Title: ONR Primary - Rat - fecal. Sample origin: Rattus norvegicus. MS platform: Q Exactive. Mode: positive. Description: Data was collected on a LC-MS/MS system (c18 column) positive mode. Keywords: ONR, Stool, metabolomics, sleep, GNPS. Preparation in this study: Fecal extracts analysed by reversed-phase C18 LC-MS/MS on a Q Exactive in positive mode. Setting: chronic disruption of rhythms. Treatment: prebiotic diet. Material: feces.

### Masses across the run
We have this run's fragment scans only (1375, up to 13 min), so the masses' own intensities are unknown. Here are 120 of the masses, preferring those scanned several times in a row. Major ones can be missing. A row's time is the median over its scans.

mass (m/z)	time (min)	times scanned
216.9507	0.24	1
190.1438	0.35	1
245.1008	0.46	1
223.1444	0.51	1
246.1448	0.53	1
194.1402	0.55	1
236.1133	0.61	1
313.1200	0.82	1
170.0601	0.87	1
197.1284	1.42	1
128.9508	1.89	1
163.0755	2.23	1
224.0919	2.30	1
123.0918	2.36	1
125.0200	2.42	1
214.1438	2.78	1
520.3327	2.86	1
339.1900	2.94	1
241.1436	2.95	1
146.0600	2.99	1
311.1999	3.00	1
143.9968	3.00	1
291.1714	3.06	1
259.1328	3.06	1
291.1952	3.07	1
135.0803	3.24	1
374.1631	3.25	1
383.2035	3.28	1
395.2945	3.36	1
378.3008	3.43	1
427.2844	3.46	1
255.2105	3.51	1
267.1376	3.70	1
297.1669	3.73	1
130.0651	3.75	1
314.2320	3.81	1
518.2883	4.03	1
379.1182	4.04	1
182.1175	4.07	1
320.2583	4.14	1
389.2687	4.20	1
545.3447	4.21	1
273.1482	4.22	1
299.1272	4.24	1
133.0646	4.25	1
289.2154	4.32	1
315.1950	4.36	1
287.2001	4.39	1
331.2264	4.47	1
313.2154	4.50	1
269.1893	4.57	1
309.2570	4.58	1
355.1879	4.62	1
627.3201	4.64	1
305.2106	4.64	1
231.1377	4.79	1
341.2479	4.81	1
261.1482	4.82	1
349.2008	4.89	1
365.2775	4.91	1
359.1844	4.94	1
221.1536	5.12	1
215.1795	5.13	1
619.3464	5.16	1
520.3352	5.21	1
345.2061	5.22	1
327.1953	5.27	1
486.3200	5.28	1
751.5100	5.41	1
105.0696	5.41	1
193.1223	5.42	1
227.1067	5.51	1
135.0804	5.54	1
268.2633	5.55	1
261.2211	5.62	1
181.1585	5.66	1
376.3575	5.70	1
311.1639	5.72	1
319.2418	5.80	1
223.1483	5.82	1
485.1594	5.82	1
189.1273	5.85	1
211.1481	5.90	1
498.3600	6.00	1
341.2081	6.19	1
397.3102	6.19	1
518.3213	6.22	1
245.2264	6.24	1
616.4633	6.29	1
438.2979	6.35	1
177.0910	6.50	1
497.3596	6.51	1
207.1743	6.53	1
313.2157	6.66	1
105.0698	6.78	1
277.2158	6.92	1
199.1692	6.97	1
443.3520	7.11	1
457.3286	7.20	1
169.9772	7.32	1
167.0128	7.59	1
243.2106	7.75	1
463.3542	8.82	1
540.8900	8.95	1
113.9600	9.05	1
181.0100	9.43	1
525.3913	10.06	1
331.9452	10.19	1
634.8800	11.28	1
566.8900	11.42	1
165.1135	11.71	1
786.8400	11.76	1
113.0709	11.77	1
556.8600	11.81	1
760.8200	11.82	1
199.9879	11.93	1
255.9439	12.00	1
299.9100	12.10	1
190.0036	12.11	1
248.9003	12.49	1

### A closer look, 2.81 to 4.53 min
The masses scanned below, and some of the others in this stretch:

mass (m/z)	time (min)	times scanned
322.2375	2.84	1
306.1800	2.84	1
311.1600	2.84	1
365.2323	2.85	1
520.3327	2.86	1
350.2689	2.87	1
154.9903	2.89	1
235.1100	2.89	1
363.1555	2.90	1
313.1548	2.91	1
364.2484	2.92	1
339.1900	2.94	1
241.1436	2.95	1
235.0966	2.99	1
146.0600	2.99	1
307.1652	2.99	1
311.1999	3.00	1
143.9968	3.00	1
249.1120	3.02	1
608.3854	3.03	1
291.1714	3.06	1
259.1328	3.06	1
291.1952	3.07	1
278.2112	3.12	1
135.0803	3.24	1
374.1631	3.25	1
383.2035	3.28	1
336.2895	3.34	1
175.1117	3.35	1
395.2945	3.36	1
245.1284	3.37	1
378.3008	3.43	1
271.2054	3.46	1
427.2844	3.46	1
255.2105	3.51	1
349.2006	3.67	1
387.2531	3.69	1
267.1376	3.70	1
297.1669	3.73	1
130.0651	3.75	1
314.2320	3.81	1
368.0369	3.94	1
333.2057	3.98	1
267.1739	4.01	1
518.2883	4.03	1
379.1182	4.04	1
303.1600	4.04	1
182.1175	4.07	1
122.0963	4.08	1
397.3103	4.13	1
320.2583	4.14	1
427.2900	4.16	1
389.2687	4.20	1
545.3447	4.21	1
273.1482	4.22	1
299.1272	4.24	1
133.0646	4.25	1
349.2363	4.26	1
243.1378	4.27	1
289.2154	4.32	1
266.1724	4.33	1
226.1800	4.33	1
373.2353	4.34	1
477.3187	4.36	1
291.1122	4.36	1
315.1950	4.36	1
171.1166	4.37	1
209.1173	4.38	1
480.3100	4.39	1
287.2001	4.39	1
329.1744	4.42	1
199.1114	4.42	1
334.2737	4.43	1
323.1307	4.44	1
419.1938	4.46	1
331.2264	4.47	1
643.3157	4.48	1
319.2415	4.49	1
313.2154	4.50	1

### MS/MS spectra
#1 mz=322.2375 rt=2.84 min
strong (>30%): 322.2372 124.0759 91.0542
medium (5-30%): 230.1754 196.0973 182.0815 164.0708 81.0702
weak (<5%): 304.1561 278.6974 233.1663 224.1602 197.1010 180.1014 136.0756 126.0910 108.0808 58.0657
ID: Ion C19H32NO3+, likely [M]+ of C19H32NO3; structure open.
Structure candidates for C19H32NO3 [M]+, most likely first: C[N+](C)(CCCCCCCCC(O)C(=O)O)Cc1ccccc1 (in silico): 20%; none of these: 80%
Peak assignments: 322.2372 precursor; 230.1754 C12H24NO3+; 196.0973 C10H14NO3+; 182.0815 C9H12NO3+; 180.1014 C10H14NO2+; 164.0708 C9H10NO2+; 136.0756 C8H10NO+; 126.0910 C7H12NO+; 124.0759 C7H10NO+; 108.0808 C7H10N+; 91.0542 C7H7+; 81.0702 C6H9+; 58.0657 C3H8N+

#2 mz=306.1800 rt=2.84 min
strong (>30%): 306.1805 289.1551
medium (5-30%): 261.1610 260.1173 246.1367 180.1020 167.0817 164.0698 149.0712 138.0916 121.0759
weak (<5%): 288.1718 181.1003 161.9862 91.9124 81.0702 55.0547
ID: Tentative composition C16H24N3O3+.
Peak assignments: 306.1805 precursor; 289.1551 C16H21N2O3+; 288.1718 C16H22N3O2+; 261.1610 C15H21N2O2+; 246.1367 C14H18N2O2+•; 180.1020 C10H14NO2+; 167.0817 C8H11N2O2+; 149.0712 C8H9N2O+; 138.0916 C8H12NO+; 121.0759 C7H9N2+; 81.0702 C6H9+; 55.0547 C4H7+

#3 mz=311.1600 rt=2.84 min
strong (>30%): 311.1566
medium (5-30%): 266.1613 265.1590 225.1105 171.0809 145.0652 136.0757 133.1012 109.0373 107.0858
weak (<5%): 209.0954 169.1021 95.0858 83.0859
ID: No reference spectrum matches. No formula scored well. By mass alone: 169.1021 C13H13+, 136.0757 C8H10NO+, 133.1012 C10H13+, 107.0858 C8H11+, 95.0858 C7H11+, 83.0859 C6H11+. Commonly read as 136.0757 (tyrosine immonium), though other structures fit.

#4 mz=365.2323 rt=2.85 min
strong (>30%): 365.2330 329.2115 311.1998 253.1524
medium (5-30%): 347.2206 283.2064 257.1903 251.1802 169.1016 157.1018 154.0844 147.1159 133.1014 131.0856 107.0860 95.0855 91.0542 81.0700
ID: Ion formula C21H33O5+; adduct and structure open. This scan alone may not settle the call.
Structure candidates for C21H32O5 [M+H]+, most likely first: 3a,11b,21-Trihydroxy-20-oxo-5b-pregnan-18-al, CC12CCC(O)CC1CCC1C2C(O)CC2(C=O)C(C(=O)CO)CCC12: 34%; Tetrahydrocortisone, CC12CCC(O)CC1CCC1C2C(=O)CC2(C)C1CCC2(O)C(=O)CO: 17%; none of these: 49%
Peak assignments: 365.2330 precursor; 347.2206 C21H31O4+; 329.2115 C21H29O3+; 311.1998 C21H27O2+; 283.2064 C20H27O+; 257.1903 C18H25O+; 251.1802 C19H23+; 169.1016 C13H13+; 157.1018 C12H13+; 133.1014 C10H13+; 131.0856 C10H11+; 107.0860 C8H11+; 95.0855 C7H11+; 91.0542 C7H7+; 81.0700 C6H9+

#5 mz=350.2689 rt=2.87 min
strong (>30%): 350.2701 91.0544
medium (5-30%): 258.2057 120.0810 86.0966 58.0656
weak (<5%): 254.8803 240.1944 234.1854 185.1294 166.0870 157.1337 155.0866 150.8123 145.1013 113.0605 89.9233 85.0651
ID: Ion formula C21H36NO3+; adduct and structure open.
Peak assignments: 350.2701 precursor; 258.2057 C14H28NO3+; 234.1854 C15H24NO+; 166.0870 C9H12NO2+; 155.0866 C12H11+; 145.1013 C11H13+; 120.0810 C8H10N+; 113.0605 C6H9O2+; 91.0544 C7H7+; 86.0966 C5H12N+; 85.0651 C5H9O+; 58.0656 C3H8N+

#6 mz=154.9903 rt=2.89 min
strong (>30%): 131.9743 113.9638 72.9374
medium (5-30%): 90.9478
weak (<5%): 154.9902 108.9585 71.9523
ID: Reads as inorganic or metal-containing ion.

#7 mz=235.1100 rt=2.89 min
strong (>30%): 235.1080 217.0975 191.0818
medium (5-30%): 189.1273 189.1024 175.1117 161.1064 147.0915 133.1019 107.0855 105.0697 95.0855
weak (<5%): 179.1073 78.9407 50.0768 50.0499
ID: Ion C12H15N2O3+, likely [M+H]+ of C12H14N2O3; structure open.
Peak assignments: 235.1080 precursor; 217.0975 C12H13N2O2+; 191.0818 C10H11N2O2+; 189.1024 C11H13N2O+; 179.1073 C11H15O2+; 147.0915 C9H11N2+; 133.1019 C10H13+; 107.0855 C8H11+; 105.0697 C8H9+; 95.0855 C7H11+

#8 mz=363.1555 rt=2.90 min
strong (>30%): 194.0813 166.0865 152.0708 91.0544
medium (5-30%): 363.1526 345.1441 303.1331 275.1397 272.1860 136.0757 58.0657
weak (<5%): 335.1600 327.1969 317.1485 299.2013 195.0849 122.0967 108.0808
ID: Tentative composition C18H23N2O6+.
Peak assignments: 363.1526 precursor; 345.1441 C18H21N2O5+; 335.1600 C17H23N2O5+; 303.1331 C16H19N2O4+; 275.1397 C15H19N2O3+; 194.0813 C10H12NO3+; 166.0865 C9H12NO2+; 152.0708 C8H10NO2+; 136.0757 C8H10NO+; 91.0544 C7H7+; 58.0657 C3H8N+

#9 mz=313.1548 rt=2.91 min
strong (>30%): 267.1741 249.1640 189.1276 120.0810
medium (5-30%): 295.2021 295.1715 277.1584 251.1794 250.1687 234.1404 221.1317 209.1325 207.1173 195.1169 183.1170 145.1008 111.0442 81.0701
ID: [M+H]+ of C18H20N2O3; probably Phe-Phe, NC(Cc1ccccc1)C(=O)NC(Cc1ccccc1)C(=O)O or a near isomer.

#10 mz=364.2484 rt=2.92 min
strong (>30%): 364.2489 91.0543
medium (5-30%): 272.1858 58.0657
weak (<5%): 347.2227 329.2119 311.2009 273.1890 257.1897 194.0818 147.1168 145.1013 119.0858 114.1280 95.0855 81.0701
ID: Ion formula C21H34NO4+; adduct and structure open.
Peak assignments: 364.2489 precursor; 311.2009 C21H27O2+; 272.1858 C14H26NO4+; 147.1168 C11H15+; 91.0543 C7H7+; 81.0701 C6H9+; 58.0657 C3H8N+

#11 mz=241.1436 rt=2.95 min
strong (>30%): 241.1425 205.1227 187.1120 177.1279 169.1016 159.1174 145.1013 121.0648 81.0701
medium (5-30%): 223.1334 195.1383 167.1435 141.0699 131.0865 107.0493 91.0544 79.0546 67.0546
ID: Ion C13H21O4+, likely [M+H]+ of C13H20O4; structure open.
Peak assignments: 241.1425 precursor; 223.1334 C13H19O3+; 205.1227 C13H17O2+; 195.1383 C12H19O2+; 187.1120 C13H15O+; 177.1279 C12H17O+; 169.1016 C13H13+; 167.1435 C11H19O+; 159.1174 C12H15+; 145.1013 C11H13+; 141.0699 C11H9+; 131.0865 C10H11+; 121.0648 C8H9O+; 107.0493 C7H7O+; 91.0544 C7H7+; 81.0701 C6H9+; 79.0546 C6H7+; 67.0546 C5H7+

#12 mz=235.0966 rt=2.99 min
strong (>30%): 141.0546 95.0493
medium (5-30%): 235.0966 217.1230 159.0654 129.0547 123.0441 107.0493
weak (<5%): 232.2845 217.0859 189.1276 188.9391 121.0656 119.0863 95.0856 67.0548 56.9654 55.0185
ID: Ion formula C13H15O4+; adduct and structure open.
Peak assignments: 235.0966 precursor; 217.0859 C13H13O3+; 159.0654 C7H11O4+; 141.0546 C7H9O3+; 129.0547 C6H9O3+; 123.0441 C7H7O2+; 107.0493 C7H7O+; 95.0493 C6H7O+; 67.0548 C5H7+

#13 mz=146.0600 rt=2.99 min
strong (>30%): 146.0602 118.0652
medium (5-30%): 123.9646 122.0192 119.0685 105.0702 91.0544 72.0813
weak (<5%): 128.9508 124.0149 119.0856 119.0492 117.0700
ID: Ion formula C9H8NO+; adduct and structure open. Likely class: Indoles and derivatives.
Peak assignments: 146.0602 precursor; 119.0492 C8H7O+; 118.0652 C8H8N+; 91.0544 C7H7+

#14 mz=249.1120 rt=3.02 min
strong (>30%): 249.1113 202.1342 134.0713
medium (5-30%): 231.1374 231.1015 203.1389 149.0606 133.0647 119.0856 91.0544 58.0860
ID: Ion formula C14H17O4+; adduct and structure open. This scan alone may not settle the call.

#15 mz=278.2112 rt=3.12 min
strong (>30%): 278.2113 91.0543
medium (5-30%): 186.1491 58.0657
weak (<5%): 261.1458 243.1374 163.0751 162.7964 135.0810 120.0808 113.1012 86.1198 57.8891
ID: Ion C17H28NO2+, likely [M]+ of C17H28NO2; structure open. Likely class: Benzene and substituted derivatives.
Structure candidates for C17H28NO2 [M]+, most likely first: C[N+](C)(CCCCCCCC(=O)O)Cc1ccccc1 (in silico): 24%; none of these: 76%
Peak assignments: 278.2113 precursor; 186.1491 C10H20NO2+; 91.0543 C7H7+; 58.0657 C3H8N+

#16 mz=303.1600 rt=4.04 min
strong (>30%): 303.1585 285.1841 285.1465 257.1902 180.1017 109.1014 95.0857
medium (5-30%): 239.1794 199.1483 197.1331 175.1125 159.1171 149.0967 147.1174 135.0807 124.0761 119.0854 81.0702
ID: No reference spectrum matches. No formula scored well. By mass alone: 159.1171 C12H15+, 149.0967 C10H13O+, 147.1174 C11H15+, 135.0807 C9H11O+, 124.0761 C7H10NO+, 119.0854 C9H11+, 109.1014 C8H13+, 95.0857 C7H11+, 81.0702 C6H9+.

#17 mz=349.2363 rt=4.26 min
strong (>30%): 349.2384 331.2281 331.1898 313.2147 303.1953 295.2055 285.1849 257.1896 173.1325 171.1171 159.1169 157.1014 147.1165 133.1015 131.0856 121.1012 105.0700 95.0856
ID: [M+H]+ of C21H32O4; a weak lead is Alfadolone, CC12CC(=O)C3C(CCC4CC(O)CCC43C)C1CCC2C(=O)CO or something close to it.
Structure candidates for C21H32O4 [M+H]+, most likely first: Alfadolone, CC12CC(=O)C3C(CCC4CC(O)CCC43C)C1CCC2C(=O)CO: 45%; CC(=O)C1(O)CCC2C3CCC4CC(O)CCC4(C)C3C(=O)CC21C: 20%; CC(=O)C1CCC2C3CCC4CC(O)C(O)CC4(C)C3C(=O)CC12C: 7%; none of these: 28%
Peak assignments: 349.2384 precursor; 331.2281 C21H31O3+; 303.1953 C19H27O3+; 295.2055 C21H27O+; 285.1849 C19H25O2+; 257.1896 C18H25O+; 173.1325 C13H17+; 171.1171 C13H15+; 159.1169 C12H15+; 157.1014 C12H13+; 147.1165 C11H15+; 133.1015 C10H13+; 131.0856 C10H11+; 121.1012 C9H13+; 105.0700 C8H9+; 95.0856 C7H11+

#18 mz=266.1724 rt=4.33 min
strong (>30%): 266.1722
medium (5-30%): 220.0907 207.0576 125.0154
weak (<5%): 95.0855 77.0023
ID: Tentative composition C13H25NNaO3+. Another ion of the same compound would help confirm this.

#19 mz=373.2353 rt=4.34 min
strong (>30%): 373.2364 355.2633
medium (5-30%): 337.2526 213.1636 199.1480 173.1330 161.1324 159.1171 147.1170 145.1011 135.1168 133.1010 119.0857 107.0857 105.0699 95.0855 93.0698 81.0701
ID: Tentative composition C21H34NaO4+.
Structure candidates for C21H34O4 [M+Na]+, most likely first: Tetrahydrocorticosterone, CC12CC(O)C3C(CCC4CC(O)CCC43C)C1CCC2C(=O)CO: 38%; none of these: 62%
Peak assignments: 373.2364 precursor; 213.1636 C16H21+; 199.1480 C15H19+; 173.1330 C13H17+; 161.1324 C12H17+; 159.1171 C12H15+; 147.1170 C11H15+; 145.1011 C11H13+; 135.1168 C10H15+; 133.1010 C10H13+; 119.0857 C9H11+; 107.0857 C8H11+; 105.0699 C8H9+; 95.0855 C7H11+; 93.0698 C7H9+; 81.0701 C6H9+

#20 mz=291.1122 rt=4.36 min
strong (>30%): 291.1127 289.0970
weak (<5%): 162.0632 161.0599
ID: Tentative composition C18H15N2O2+. This scan alone may not settle the call.

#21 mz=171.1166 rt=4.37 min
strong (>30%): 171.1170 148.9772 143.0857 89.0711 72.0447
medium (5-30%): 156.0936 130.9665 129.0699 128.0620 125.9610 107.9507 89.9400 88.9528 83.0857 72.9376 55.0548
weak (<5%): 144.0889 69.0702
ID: Ion formula C13H15+; adduct and structure open. This scan alone may not settle the call.

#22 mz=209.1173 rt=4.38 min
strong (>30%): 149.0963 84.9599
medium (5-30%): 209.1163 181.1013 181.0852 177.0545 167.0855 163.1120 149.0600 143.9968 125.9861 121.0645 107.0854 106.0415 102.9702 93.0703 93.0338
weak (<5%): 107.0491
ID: Ion formula C12H17O3+; adduct and structure open. Some main peaks are unassigned, so the spectrum may be mixed.

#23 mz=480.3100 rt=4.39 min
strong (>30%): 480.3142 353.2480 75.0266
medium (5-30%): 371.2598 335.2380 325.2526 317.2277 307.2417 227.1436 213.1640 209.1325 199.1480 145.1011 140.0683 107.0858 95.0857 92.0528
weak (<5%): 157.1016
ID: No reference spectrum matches. No formula scored well. By mass alone: 145.1011 C11H13+, 107.0858 C8H11+, 95.0857 C7H11+.

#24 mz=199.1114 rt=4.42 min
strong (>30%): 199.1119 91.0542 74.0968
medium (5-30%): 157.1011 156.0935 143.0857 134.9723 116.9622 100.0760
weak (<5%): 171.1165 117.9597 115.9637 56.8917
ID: Ion formula C14H15O+; adduct and structure open. This scan alone may not settle the call.

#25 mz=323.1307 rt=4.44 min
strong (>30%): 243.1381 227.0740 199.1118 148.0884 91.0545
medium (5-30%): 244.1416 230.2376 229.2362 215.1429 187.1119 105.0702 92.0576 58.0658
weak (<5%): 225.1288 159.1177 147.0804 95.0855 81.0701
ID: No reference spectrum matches. Formula candidates: C17H23O4S+, score 0.19. By mass alone: 105.0702 C8H9+, 91.0545 C7H7+, 58.0658 C3H8N+. Commonly read as 91.0545 (benzyl or tropylium), though other structures fit.

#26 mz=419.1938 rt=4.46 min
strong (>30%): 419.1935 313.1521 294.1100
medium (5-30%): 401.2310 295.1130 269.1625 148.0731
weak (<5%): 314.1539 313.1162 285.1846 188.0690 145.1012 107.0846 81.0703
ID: Ion C23H28N2NaO4+, likely [M+Na]+ of C23H28N2O4; structure open.
Peak assignments: 419.1935 precursor; 313.1521 C16H22N2NaO3+; 294.1100 C16H17NNaO3+; 269.1625 C15H22N2NaO+; 148.0731 C7H11NNaO+

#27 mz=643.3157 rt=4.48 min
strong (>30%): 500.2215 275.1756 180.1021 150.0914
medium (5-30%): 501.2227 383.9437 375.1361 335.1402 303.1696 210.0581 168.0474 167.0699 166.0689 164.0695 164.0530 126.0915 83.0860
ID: Ion C33H47N4O7S+, likely [M+H]+ of C33H46N4O7S; structure open. Likely class: Tetrapyrroles and derivatives.
Peak assignments: 500.2215 C26H34N3O5S+; 375.1361 C16H25NO7S+•; 303.1696 C17H23N2O3+; 275.1756 C16H23N2O2+; 210.0581 C10H12NO2S+; 180.1021 C10H14NO2+; 168.0474 C8H10NOS+; 167.0699 C9H11O3+; 166.0689 C9H12NS+; 164.0530 C9H10NS+; 150.0914 C9H12NO+; 126.0915 C7H12NO+; 83.0860 C6H11+

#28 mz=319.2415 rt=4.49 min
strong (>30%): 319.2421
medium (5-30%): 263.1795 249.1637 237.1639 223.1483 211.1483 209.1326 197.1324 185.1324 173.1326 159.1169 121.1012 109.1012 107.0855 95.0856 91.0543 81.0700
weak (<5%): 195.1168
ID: Tentative composition C24H31+.
Peak assignments: 319.2421 precursor; 263.1795 C20H23+; 249.1637 C19H21+; 237.1639 C18H21+; 223.1483 C17H19+; 211.1483 C16H19+; 209.1326 C16H17+; 197.1324 C15H17+; 195.1168 C15H15+; 185.1324 C14H17+; 173.1326 C13H17+; 159.1169 C12H15+; 121.1012 C9H13+; 109.1012 C8H13+; 107.0855 C8H11+; 95.0856 C7H11+; 91.0543 C7H7+; 81.0700 C6H9+

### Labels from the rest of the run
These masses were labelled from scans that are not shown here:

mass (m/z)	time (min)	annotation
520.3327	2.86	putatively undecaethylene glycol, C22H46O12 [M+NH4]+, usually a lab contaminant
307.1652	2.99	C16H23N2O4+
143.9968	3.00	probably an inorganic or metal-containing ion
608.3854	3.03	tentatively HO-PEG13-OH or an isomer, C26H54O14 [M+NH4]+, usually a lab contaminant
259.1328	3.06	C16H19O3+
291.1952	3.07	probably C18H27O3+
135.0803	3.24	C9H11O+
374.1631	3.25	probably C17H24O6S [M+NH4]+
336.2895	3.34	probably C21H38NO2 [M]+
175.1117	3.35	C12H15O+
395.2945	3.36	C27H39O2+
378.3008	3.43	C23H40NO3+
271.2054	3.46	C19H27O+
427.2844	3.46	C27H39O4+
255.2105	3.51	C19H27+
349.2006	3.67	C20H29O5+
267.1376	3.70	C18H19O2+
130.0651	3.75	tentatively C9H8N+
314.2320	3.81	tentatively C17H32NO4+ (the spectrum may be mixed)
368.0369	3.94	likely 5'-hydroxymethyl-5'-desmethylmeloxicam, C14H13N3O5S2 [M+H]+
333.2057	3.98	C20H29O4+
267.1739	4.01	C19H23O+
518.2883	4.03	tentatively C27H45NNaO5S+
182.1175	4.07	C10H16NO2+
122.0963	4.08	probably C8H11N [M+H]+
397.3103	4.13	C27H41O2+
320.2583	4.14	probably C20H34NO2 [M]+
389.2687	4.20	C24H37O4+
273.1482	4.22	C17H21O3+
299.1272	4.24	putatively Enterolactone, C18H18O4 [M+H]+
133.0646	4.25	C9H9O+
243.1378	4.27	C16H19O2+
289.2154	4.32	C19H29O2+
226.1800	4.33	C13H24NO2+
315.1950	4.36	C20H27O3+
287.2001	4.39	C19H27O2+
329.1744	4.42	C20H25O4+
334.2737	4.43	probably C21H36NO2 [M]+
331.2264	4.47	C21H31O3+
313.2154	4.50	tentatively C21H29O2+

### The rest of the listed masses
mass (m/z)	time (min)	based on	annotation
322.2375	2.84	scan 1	probably C19H32NO3 [M]+
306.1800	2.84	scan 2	tentatively C16H24N3O3+
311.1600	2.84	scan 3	unknown
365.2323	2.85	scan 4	probably C21H33O5+
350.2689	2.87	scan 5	C21H36NO3+
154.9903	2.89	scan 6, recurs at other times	probably an inorganic or metal-containing ion (perhaps background, or a peak's tail)
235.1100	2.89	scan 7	probably C12H14N2O3 [M+H]+
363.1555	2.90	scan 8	tentatively C18H23N2O6+
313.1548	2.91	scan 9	likely Phe-Phe or an isomer, C18H20N2O3 [M+H]+
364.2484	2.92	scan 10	C21H34NO4+
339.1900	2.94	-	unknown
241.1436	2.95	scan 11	probably C13H20O4 [M+H]+
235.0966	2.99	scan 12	C13H15O4+
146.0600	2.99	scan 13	C9H8NO+
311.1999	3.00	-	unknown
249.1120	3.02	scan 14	probably C14H17O4+
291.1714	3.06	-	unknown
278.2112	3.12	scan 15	probably C17H28NO2 [M]+
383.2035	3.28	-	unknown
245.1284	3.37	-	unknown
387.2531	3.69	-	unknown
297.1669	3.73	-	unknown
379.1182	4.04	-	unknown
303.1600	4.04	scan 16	unknown
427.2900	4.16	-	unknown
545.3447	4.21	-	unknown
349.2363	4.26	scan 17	tentatively Alfadolone or an isomer, C21H32O4 [M+H]+
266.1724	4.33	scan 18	tentatively C13H25NNaO3+
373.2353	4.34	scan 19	tentatively C21H34NaO4+
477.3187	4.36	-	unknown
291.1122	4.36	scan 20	tentatively C18H15N2O2+
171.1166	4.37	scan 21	probably C13H15+
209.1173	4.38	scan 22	probably C12H17O3+ (the spectrum may be mixed)
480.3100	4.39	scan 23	unknown
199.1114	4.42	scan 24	probably C14H15O+
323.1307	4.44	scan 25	unknown
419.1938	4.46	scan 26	probably C23H28N2O4 [M+Na]+
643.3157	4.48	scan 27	probably C33H46N4O7S [M+H]+
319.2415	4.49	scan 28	tentatively C24H31+